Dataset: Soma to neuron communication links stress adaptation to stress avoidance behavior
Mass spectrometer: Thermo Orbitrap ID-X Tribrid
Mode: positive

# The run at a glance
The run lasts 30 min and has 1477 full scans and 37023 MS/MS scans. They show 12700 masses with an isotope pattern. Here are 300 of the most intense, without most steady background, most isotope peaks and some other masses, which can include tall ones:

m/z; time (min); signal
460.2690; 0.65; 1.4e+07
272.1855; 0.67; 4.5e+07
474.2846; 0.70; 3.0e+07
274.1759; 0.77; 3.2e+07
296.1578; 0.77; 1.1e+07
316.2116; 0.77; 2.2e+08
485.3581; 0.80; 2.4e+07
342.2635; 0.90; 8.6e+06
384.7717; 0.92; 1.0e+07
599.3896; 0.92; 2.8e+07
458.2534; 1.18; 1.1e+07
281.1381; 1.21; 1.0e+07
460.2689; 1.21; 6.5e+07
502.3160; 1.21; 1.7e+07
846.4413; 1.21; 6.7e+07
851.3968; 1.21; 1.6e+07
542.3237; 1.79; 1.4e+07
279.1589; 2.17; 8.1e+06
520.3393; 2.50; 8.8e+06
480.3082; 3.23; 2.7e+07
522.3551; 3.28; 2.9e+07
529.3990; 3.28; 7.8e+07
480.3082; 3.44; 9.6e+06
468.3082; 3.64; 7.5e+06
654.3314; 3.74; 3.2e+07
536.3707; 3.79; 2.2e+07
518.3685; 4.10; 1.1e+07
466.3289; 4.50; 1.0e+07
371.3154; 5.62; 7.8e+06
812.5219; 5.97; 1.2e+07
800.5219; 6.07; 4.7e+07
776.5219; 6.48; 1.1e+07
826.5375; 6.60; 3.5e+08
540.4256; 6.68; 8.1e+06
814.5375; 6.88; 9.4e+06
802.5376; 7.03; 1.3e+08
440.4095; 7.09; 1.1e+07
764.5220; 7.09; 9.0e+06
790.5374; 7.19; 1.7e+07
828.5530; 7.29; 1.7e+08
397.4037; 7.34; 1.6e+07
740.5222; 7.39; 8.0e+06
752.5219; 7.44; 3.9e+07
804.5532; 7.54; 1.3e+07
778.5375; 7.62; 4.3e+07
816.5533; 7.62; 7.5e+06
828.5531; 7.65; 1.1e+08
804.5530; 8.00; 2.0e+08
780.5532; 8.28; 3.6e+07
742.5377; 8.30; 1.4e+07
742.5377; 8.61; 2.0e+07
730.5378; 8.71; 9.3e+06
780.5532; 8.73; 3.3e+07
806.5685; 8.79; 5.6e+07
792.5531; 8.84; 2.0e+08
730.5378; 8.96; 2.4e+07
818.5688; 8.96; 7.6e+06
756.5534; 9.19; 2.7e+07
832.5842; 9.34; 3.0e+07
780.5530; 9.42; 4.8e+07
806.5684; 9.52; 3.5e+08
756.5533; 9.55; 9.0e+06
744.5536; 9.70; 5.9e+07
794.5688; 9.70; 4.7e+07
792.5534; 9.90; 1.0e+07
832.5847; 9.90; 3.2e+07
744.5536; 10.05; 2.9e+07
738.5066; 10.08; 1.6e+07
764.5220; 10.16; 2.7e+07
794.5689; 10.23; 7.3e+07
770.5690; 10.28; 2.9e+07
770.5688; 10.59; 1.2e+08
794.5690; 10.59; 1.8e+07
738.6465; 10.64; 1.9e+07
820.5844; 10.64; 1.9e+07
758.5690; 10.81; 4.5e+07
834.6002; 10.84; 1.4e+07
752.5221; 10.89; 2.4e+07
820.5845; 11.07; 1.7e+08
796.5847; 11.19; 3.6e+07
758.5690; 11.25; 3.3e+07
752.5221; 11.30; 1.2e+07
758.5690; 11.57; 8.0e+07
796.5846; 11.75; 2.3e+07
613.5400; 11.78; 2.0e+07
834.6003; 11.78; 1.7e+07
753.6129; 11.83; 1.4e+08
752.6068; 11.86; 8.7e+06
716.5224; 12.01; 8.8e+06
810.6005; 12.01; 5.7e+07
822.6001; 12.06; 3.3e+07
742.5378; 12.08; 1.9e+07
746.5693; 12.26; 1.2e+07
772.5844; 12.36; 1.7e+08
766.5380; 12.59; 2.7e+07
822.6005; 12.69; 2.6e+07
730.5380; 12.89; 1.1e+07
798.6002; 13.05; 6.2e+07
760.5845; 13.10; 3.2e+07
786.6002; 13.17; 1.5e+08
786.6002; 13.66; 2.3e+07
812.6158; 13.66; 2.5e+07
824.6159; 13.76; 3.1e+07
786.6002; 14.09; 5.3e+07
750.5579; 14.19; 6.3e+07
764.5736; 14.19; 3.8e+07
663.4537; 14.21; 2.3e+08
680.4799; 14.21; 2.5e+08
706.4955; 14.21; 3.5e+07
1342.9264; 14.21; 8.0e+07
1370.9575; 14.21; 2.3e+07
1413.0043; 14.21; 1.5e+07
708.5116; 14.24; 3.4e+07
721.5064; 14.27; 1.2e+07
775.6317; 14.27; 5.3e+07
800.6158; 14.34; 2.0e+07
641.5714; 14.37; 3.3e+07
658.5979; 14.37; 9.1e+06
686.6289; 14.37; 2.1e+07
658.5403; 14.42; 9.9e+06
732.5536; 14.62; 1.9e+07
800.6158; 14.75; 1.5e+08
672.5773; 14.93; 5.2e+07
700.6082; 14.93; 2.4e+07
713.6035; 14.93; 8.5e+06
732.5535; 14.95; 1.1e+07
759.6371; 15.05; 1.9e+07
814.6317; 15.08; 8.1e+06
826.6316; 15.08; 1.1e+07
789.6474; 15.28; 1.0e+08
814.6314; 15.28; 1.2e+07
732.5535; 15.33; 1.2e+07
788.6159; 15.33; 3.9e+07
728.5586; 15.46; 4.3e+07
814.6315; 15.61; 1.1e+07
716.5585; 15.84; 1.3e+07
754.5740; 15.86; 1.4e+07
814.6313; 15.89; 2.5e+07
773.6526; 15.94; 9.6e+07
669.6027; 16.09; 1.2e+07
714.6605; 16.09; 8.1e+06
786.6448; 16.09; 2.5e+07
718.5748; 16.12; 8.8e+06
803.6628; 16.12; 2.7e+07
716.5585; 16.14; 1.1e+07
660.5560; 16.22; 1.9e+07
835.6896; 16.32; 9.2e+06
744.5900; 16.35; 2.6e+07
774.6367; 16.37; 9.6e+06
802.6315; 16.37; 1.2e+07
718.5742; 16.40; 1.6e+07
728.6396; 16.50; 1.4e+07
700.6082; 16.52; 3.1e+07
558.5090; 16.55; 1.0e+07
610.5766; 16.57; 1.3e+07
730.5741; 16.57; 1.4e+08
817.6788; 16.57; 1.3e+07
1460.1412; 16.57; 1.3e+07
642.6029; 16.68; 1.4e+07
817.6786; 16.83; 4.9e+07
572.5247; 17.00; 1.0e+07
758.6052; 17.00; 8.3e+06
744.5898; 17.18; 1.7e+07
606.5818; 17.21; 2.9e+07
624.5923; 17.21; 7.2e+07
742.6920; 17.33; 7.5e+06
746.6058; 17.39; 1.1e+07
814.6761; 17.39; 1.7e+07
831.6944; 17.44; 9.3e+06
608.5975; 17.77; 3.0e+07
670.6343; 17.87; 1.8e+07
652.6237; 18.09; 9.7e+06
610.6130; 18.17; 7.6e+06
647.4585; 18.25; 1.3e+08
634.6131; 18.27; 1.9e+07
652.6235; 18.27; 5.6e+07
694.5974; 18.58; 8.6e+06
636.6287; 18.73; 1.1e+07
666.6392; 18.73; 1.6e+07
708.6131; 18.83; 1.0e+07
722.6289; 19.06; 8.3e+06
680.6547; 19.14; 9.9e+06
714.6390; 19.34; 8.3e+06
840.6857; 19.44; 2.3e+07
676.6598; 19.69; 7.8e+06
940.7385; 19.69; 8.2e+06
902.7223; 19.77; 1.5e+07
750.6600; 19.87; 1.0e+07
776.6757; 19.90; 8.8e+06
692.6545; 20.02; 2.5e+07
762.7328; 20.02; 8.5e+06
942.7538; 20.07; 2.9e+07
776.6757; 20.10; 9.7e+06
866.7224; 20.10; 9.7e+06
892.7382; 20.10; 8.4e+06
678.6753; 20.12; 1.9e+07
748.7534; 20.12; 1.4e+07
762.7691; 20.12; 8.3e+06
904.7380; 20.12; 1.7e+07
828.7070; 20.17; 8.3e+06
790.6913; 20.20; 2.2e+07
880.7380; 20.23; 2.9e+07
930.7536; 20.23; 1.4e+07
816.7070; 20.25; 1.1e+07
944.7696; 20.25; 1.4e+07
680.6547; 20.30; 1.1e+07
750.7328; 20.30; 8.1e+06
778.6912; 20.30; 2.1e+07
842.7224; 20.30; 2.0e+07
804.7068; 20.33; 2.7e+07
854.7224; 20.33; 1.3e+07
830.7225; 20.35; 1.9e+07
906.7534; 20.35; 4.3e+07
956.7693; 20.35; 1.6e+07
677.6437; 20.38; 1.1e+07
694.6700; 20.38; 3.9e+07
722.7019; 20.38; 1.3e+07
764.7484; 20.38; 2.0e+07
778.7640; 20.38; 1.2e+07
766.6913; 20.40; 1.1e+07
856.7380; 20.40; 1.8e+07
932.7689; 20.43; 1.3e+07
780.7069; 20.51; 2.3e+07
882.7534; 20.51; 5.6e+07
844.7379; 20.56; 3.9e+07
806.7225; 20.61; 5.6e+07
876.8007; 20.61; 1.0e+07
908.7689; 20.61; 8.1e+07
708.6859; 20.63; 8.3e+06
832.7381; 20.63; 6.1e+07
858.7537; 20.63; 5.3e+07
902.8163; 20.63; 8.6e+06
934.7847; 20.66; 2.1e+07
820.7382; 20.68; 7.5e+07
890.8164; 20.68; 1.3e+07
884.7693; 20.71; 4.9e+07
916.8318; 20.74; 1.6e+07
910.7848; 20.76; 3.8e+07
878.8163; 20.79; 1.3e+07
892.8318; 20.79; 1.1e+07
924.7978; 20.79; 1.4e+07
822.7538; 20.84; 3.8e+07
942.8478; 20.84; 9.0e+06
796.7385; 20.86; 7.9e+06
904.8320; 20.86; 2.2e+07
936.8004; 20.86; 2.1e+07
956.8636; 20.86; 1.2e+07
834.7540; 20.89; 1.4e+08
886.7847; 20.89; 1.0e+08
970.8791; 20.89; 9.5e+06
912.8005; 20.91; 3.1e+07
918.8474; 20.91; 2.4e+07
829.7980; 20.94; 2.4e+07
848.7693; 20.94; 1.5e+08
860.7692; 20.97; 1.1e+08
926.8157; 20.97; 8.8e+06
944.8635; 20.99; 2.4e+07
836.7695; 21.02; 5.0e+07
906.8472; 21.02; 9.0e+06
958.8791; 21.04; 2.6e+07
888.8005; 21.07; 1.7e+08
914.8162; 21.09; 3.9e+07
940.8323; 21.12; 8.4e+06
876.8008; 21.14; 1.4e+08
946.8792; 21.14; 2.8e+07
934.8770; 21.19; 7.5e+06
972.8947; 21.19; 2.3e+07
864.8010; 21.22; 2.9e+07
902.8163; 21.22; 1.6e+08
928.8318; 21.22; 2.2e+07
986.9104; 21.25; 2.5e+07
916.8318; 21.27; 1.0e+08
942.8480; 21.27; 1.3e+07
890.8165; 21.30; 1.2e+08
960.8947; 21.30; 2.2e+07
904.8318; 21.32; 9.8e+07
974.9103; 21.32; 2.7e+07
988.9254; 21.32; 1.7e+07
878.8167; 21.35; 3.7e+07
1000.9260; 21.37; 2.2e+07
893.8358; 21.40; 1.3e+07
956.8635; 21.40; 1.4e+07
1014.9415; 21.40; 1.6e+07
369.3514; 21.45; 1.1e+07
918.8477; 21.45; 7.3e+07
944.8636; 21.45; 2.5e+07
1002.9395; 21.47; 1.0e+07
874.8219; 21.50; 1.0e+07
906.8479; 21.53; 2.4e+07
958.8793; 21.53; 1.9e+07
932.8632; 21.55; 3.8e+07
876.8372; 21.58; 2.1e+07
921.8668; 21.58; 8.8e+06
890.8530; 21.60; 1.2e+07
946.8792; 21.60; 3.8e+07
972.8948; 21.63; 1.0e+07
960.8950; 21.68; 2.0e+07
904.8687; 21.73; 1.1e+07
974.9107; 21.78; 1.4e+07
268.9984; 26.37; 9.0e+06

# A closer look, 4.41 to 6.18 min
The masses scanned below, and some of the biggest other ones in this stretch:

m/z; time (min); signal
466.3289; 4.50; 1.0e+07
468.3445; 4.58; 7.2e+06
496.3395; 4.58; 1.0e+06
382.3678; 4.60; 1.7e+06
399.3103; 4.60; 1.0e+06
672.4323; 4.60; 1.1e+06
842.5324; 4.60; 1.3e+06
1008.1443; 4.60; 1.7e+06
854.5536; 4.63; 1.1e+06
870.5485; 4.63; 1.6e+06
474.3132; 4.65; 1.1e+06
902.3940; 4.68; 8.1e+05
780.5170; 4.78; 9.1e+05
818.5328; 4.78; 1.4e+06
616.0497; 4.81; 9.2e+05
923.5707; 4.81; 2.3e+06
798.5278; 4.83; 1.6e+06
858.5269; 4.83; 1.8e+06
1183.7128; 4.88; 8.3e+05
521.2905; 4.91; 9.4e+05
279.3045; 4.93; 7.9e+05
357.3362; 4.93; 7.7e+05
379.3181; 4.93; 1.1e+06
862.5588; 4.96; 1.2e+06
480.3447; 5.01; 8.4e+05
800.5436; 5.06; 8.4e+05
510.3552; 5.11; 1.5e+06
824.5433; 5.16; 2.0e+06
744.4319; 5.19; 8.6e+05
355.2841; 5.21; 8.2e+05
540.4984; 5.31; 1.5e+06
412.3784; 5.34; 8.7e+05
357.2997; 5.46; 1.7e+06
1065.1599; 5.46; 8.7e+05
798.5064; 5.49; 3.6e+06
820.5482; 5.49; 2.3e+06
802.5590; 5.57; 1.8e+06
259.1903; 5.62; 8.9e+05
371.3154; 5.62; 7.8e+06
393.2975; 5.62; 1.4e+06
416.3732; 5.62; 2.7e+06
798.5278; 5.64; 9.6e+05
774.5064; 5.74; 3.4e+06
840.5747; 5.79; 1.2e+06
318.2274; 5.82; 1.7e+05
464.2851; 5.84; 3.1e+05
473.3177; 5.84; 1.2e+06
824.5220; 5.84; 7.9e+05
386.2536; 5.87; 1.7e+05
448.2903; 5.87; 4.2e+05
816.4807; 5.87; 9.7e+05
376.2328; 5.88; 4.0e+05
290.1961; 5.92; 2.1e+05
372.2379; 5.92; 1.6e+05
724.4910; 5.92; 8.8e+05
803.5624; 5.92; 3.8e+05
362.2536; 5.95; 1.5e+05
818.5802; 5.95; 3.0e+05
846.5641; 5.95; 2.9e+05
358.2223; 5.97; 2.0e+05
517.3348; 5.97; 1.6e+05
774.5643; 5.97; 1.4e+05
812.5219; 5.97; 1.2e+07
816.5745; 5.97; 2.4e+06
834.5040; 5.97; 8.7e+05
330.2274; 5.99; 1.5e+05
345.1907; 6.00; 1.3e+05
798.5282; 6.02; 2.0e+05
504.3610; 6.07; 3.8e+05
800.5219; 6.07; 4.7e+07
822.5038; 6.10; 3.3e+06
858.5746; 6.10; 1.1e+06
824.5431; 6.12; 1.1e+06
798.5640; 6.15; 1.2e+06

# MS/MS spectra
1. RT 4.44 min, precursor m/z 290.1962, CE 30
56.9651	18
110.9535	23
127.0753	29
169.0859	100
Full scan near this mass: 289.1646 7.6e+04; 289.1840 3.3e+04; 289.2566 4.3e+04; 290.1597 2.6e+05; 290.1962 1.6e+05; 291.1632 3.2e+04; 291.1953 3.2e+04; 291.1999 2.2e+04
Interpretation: Ion formula probably C14H28NO5+. This scan alone may not settle the call. Much of the strong signal is not assigned to this ion. The spectrum may be mixed.

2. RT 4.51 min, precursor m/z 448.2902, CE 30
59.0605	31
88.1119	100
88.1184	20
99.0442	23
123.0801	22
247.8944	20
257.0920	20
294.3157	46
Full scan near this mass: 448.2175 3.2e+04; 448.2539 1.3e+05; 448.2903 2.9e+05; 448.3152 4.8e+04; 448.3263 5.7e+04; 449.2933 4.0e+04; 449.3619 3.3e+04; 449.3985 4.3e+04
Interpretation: Low-mass fragments fit 123.0801 C8H11O+, 99.0442 C5H7O2+, 88.1119 C5H14N+, 59.0605 C2H7N2+. No formula scored well. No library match.

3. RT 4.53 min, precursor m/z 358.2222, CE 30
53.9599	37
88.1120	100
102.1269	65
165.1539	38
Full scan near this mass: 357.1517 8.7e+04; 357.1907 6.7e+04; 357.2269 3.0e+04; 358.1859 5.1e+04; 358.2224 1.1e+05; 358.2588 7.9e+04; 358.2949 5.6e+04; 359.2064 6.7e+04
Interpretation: Ion formula probably C18H32NO6+. This scan alone may not settle the call. (p = 0.80) The spectrum may be mixed.
Peak formulas, by exact mass: 88.1120 = C5H14N+; 102.1269 = C6H16N+

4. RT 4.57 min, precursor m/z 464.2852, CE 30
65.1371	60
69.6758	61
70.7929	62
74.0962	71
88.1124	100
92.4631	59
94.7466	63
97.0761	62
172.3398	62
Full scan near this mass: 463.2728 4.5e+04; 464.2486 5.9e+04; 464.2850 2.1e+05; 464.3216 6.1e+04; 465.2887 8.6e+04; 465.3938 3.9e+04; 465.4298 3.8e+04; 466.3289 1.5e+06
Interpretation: Ion formula probably C22H42NO9+. Another ion of the same compound would help confirm this. Much of the strong signal is not assigned to this ion.

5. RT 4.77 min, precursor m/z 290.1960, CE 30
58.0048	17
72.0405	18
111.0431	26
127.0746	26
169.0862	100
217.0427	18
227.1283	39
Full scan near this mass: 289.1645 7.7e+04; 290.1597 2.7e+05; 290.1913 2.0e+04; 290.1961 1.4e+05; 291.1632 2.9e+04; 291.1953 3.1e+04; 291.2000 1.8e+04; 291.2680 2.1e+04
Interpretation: Ion formula probably C14H28NO5+. This scan alone may not settle the call. The spectrum may be mixed.

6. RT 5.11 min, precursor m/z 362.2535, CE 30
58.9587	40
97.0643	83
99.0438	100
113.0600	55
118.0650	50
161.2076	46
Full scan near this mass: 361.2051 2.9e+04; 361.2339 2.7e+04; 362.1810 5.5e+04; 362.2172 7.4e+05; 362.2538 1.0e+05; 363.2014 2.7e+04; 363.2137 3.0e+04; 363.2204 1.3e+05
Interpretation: Composition C18H36NO6+; not identified further. (p = 0.93).
Peak formulas, by exact mass: 97.0643 = C6H9O+; 99.0438 = C5H7O2+; 113.0600 = C6H9O2+; 118.0650 = C8H8N+

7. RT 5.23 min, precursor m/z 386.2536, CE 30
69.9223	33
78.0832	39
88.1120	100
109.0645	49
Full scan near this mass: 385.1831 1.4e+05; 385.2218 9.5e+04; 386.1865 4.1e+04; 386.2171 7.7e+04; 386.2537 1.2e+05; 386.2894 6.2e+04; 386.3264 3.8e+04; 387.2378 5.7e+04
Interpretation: Ion formula probably C20H36NO6+. (p = 0.54) The spectrum may be mixed.
Peak formulas, by exact mass: 88.1120 = C5H14N+; 109.0645 = C7H9O+

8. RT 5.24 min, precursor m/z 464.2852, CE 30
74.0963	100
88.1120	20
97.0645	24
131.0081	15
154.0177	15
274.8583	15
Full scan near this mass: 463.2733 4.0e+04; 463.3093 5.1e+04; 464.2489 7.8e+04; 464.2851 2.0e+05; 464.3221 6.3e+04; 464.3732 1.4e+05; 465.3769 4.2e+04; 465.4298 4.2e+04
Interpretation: Composition C22H42NO9+; not identified further. Another ion of the same compound would help confirm this. (p = 0.91).
Peak formulas, by exact mass: 74.0963 = C4H12N+; 88.1120 = C5H14N+; 97.0645 = C6H9O+

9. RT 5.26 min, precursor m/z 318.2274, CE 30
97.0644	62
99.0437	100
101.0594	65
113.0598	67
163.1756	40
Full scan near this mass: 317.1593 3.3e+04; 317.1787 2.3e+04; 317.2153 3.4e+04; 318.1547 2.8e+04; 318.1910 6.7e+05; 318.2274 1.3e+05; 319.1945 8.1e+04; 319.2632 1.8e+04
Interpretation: Ion formula probably C16H32NO5+. (p = 0.54) The spectrum may be mixed.
Peak formulas, by exact mass: 97.0644 = C6H9O+; 99.0437 = C5H7O2+; 101.0594 = C5H9O2+; 113.0598 = C6H9O2+

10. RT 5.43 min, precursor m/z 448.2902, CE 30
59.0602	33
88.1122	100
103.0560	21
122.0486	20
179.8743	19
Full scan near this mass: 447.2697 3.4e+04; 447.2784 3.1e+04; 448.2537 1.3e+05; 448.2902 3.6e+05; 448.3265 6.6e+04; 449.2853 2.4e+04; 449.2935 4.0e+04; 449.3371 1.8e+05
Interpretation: Low-mass fragments fit 88.1122 C5H14N+, 59.0602 C2H7N2+. No formula scored well. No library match.

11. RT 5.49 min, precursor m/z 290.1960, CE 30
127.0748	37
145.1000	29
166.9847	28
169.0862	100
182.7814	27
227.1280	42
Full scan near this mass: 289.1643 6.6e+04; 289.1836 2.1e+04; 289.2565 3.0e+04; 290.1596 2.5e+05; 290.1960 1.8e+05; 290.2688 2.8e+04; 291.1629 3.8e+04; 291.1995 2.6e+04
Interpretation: Ion formula probably C14H28NO5+. This scan alone may not settle the call. Much of the strong signal is not assigned to this ion. The spectrum may be mixed.

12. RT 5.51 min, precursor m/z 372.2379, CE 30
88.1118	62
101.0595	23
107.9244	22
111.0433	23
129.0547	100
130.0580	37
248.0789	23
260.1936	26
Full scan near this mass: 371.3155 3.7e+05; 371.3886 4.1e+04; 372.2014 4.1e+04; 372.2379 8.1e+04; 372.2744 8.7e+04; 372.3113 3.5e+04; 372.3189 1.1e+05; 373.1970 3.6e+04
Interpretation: Low-mass fragments fit 129.0547 C6H9O3+, 101.0595 C5H9O2+, 88.1118 C5H14N+. No formula scored well. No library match. The spectrum may be mixed.

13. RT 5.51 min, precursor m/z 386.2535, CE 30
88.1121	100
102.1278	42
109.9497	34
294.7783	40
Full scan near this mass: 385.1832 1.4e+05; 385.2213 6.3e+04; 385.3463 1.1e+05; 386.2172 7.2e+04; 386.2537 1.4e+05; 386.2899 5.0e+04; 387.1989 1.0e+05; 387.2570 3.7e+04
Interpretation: Ion formula probably C20H36NO6+. (p = 0.68) The spectrum may be mixed.
Peak formulas, by exact mass: 88.1121 = C5H14N+; 102.1278 = C6H16N+

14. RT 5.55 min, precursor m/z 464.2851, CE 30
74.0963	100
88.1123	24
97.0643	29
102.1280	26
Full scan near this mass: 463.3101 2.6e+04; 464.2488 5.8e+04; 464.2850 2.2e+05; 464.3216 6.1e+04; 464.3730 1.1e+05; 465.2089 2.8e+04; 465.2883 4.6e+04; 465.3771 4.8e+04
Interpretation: Ion formula probably C22H42NO9+. Another ion of the same compound would help confirm this. (p = 0.85) The spectrum may be mixed.
Peak formulas, by exact mass: 74.0963 = C4H12N+; 88.1123 = C5H14N+; 97.0643 = C6H9O+; 102.1280 = C6H16N+

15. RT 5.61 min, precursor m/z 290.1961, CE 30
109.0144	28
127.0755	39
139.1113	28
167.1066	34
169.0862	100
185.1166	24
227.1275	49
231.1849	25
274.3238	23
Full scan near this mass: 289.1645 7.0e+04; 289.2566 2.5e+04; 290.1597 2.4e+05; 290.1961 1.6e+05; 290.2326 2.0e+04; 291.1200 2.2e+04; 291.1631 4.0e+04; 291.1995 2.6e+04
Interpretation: C14H28NO5+; most likely C14H24O5 as [M+NH4]+. No structure assigned. The spectrum may be mixed.

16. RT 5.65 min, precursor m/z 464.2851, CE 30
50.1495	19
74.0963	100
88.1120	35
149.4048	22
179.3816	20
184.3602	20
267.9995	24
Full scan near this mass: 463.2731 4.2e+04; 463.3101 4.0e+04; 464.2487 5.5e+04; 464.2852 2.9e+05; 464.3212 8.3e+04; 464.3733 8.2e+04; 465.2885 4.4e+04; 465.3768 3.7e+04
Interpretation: Ion formula probably C22H42NO9+. Another ion of the same compound would help confirm this. (p = 0.78).
Peak formulas, by exact mass: 74.0963 = C4H12N+; 88.1120 = C5H14N+

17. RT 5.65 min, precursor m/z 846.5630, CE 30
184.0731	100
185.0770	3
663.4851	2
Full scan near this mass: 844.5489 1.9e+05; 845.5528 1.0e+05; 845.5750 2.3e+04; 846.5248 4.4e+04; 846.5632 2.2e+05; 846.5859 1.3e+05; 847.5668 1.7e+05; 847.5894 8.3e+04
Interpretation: Ion formula probably C46H82NNaO9P+. Another ion of the same compound would help confirm this. (p = 0.78)

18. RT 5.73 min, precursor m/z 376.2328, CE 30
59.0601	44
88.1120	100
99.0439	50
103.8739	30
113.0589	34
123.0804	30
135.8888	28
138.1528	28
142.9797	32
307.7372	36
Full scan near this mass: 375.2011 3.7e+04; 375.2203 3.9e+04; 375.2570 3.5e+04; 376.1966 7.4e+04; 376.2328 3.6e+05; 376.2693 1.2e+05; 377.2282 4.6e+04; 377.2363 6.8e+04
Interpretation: Composition C18H34NO7+; not identified further. This scan alone may not settle the call. (p = 0.92).
Peak formulas, by exact mass: 88.1120 = C5H14N+; 99.0439 = C5H7O2+; 113.0589 = C6H9O2+; 123.0804 = C8H11O+

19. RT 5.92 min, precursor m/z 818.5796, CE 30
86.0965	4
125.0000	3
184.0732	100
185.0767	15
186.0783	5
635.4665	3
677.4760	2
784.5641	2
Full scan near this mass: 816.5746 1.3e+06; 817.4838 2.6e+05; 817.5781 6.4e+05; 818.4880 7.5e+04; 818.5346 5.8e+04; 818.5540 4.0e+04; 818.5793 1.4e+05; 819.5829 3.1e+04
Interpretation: A weak lead: PC 36:3;O2, C44H82NO10P, [M+H]+. What was isolated is the M+2 isotope of that ion. (p = 0.64) The spectrum may be mixed.

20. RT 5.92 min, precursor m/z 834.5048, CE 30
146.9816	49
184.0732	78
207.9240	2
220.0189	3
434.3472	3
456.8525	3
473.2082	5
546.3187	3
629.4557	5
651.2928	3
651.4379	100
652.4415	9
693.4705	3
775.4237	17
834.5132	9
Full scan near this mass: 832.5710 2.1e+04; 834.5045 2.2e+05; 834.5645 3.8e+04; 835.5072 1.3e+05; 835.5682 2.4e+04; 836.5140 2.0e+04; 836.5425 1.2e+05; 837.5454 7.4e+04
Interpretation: Likely the lipid PC 36:5;O (C44H78NO9P, [M+K]+). Another ion of the same compound would help confirm this. (p = 0.88).
Peak formulas, by exact mass: 629.4557 = C42H61O4+

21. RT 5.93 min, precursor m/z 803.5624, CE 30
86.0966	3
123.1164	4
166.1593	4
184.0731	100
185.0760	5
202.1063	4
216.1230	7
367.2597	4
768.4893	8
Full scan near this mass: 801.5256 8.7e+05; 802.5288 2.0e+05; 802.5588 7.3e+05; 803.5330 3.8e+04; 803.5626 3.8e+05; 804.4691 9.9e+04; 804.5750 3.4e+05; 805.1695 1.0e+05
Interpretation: Composition C43H81NO10P+; not identified further. What was isolated is the M+1 isotope of that ion. (p = 0.92)

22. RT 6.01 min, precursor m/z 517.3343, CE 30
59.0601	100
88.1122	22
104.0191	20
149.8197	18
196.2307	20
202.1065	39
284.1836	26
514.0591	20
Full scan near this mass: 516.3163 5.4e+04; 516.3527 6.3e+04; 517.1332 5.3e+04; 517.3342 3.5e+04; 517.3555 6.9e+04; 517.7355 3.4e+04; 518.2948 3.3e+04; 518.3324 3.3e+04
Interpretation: Low-mass fragments fit 88.1122 C5H14N+, 59.0601 C2H7N2+. No formula scored well. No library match. The spectrum may be mixed.

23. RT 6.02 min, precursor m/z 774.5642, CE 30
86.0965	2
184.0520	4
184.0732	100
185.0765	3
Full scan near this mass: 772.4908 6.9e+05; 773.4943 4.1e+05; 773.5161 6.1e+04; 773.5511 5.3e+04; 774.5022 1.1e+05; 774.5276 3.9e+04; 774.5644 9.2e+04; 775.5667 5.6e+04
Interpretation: C42H81NO9P+; most likely C42H80NO9P as [M+H]+. No structure assigned. (p = 0.85) Likely class: Glycerophospholipids. The spectrum may be mixed.
Peak formulas, by exact mass: 184.0732 = C5H15NO4P+

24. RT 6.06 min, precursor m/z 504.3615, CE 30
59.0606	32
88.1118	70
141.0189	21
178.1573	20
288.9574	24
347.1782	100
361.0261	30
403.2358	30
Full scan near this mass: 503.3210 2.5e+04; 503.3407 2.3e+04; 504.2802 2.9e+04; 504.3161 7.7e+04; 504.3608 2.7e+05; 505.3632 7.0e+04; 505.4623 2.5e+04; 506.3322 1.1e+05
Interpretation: Low-mass fragments fit 88.1118 C5H14N+, 59.0606 C2H7N2+. No formula scored well. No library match.

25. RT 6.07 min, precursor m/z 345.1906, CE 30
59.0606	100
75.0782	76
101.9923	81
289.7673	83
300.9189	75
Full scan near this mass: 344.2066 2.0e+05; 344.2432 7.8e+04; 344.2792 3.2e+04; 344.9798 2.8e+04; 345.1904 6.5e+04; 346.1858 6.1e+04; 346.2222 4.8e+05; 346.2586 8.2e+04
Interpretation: Ion formula probably C17H29O7+. Another ion of the same compound would help confirm this. Much of the strong signal is not assigned to this ion. The spectrum may be mixed.

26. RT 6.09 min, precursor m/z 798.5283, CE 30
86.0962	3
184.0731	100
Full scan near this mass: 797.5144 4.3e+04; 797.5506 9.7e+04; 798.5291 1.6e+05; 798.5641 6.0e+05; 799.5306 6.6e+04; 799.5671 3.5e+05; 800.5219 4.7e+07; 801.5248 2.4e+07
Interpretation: C43H77NO10P+; most likely C43H76NO10P as [M+H]+. No structure assigned. (p = 0.87) Likely class: Glycerophospholipids. The spectrum may be mixed.
Possible structures for C43H76NO10P [M+H]+ (probability): CCCCCCCCCCCCCCC(=O)OCC(COP(=O)([O-])OCC[N+](C)(C)C)OC(=O)CCCC=CCC1C=CC(=O)C1C=CC(O)CCCCC: 15%; CCCCCCCCCCCCCCC(=O)OC(COC(=O)CCCC=CCC1C=CC(=O)C1C=CC(O)CCCCC)COP(=O)([O-])OCC[N+](C)(C)C: 7%; none of these: 78%
Peak formulas, by exact mass: 184.0731 = C5H15NO4P+

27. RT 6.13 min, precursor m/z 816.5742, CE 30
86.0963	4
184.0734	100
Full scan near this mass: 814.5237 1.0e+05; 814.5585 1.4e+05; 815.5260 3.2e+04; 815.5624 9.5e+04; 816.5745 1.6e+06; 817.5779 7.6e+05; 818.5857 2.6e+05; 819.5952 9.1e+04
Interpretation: Ion formula probably C44H83NO10P+. (p = 0.81). Likely class: Glycerophospholipids.
Peak formulas, by exact mass: 184.0734 = C5H15NO4P+

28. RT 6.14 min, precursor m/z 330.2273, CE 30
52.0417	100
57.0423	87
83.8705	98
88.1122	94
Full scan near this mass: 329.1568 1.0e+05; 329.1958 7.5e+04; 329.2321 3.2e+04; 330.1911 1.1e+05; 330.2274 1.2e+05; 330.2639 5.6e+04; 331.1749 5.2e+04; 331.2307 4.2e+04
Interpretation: Ion formula probably C17H32NO5+. This scan alone may not settle the call. Much of the strong signal is not assigned to this ion. The spectrum may be mixed.

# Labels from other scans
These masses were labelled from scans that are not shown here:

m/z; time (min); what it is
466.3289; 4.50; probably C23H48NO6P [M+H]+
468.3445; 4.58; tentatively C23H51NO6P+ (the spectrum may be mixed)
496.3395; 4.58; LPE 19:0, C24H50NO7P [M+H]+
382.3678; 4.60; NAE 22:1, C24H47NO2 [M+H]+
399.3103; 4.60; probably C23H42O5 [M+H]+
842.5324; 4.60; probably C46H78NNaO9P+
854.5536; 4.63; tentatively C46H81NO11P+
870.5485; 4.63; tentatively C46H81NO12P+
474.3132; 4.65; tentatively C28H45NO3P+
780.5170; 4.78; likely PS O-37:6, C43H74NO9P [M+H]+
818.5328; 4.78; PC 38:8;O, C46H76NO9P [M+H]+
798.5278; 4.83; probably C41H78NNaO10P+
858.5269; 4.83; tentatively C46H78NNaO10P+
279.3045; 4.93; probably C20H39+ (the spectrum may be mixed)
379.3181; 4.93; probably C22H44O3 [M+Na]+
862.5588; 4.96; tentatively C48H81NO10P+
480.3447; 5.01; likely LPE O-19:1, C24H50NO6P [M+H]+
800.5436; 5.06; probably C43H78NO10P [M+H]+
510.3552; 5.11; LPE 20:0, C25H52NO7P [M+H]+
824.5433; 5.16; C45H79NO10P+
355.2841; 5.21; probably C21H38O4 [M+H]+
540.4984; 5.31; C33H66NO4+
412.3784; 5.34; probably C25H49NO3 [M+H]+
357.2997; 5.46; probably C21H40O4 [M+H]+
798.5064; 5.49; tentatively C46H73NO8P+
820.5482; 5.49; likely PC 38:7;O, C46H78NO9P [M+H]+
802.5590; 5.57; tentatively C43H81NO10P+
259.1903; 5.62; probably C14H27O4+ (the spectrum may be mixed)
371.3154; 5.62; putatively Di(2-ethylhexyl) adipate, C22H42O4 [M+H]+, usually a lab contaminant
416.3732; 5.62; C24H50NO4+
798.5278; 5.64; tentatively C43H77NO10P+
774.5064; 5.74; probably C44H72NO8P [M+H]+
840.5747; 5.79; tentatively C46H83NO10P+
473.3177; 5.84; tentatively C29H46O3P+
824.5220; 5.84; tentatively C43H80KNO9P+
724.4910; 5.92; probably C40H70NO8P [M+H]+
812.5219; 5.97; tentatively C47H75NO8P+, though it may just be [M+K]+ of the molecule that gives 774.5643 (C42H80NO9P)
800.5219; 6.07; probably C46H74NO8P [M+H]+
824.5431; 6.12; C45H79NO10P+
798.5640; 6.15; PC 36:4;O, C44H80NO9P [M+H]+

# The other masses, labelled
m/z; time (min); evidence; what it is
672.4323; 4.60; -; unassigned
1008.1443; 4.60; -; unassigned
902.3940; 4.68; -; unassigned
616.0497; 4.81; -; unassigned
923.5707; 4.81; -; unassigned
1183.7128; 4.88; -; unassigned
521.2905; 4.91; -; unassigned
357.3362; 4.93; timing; probably [M+H]+ of the molecule that gives 379.3181 (C22H44O3)
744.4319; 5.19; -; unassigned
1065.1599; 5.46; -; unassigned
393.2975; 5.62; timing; probably [M+Na]+ of the molecule that gives 371.3154 (putatively Di(2-ethylhexyl) adipate), usually a lab contaminant
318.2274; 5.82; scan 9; tentatively C16H32NO5+ (the spectrum may be mixed)
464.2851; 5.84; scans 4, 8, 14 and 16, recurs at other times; tentatively C22H42NO9+ (the spectrum may be mixed) (perhaps background, or a peak's tail)
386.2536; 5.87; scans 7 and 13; tentatively C20H36NO6+ (the spectrum may be mixed)
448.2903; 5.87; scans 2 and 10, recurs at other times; unassigned (perhaps background, or a peak's tail)
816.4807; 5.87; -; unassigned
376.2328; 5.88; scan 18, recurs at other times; probably C18H34NO7+ (perhaps background, or a peak's tail)
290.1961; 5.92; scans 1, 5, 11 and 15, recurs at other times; probably C14H24O5 [M+NH4]+ (the spectrum may be mixed) (perhaps background, or a peak's tail)
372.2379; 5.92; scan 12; unassigned
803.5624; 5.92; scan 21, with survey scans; probably an isotope peak of 802.5588
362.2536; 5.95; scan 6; C18H36NO6+
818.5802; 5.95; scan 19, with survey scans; probably an isotope peak of 816.5745
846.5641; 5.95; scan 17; tentatively C46H82NNaO9P+
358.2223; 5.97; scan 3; tentatively C18H32NO6+ (the spectrum may be mixed)
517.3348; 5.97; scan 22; unassigned
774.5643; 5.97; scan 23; probably C42H80NO9P [M+H]+ (the spectrum may be mixed)
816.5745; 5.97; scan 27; tentatively C44H83NO10P+
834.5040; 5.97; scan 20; likely PC 36:5;O, C44H78NO9P [M+K]+
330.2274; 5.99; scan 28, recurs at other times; tentatively C17H32NO5+ (the spectrum may be mixed) (perhaps background, or a peak's tail)
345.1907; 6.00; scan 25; tentatively C17H29O7+ (the spectrum may be mixed)
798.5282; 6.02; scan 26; probably C43H76NO10P [M+H]+ (the spectrum may be mixed)
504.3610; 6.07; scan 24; unassigned
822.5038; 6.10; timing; probably [M+Na]+ of the molecule that gives 800.5219 (C46H74NO8P)
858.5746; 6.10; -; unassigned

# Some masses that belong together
- At 4.93 min, 2 masses probably come from one molecule, C22H44O3: 379.3181 [M+Na]+ and 357.3362 [M+H]+.
- At 5.62 min, 2 masses probably come from one molecule, putatively Di(2-ethylhexyl) adipate (C22H42O4), usually a lab contaminant: 371.3154 [M+H]+ and 393.2975 [M+Na]+.
- At 6.07 min, 2 masses probably come from one molecule, C46H74NO8P: 800.5219 [M+H]+ and 822.5038 [M+Na]+.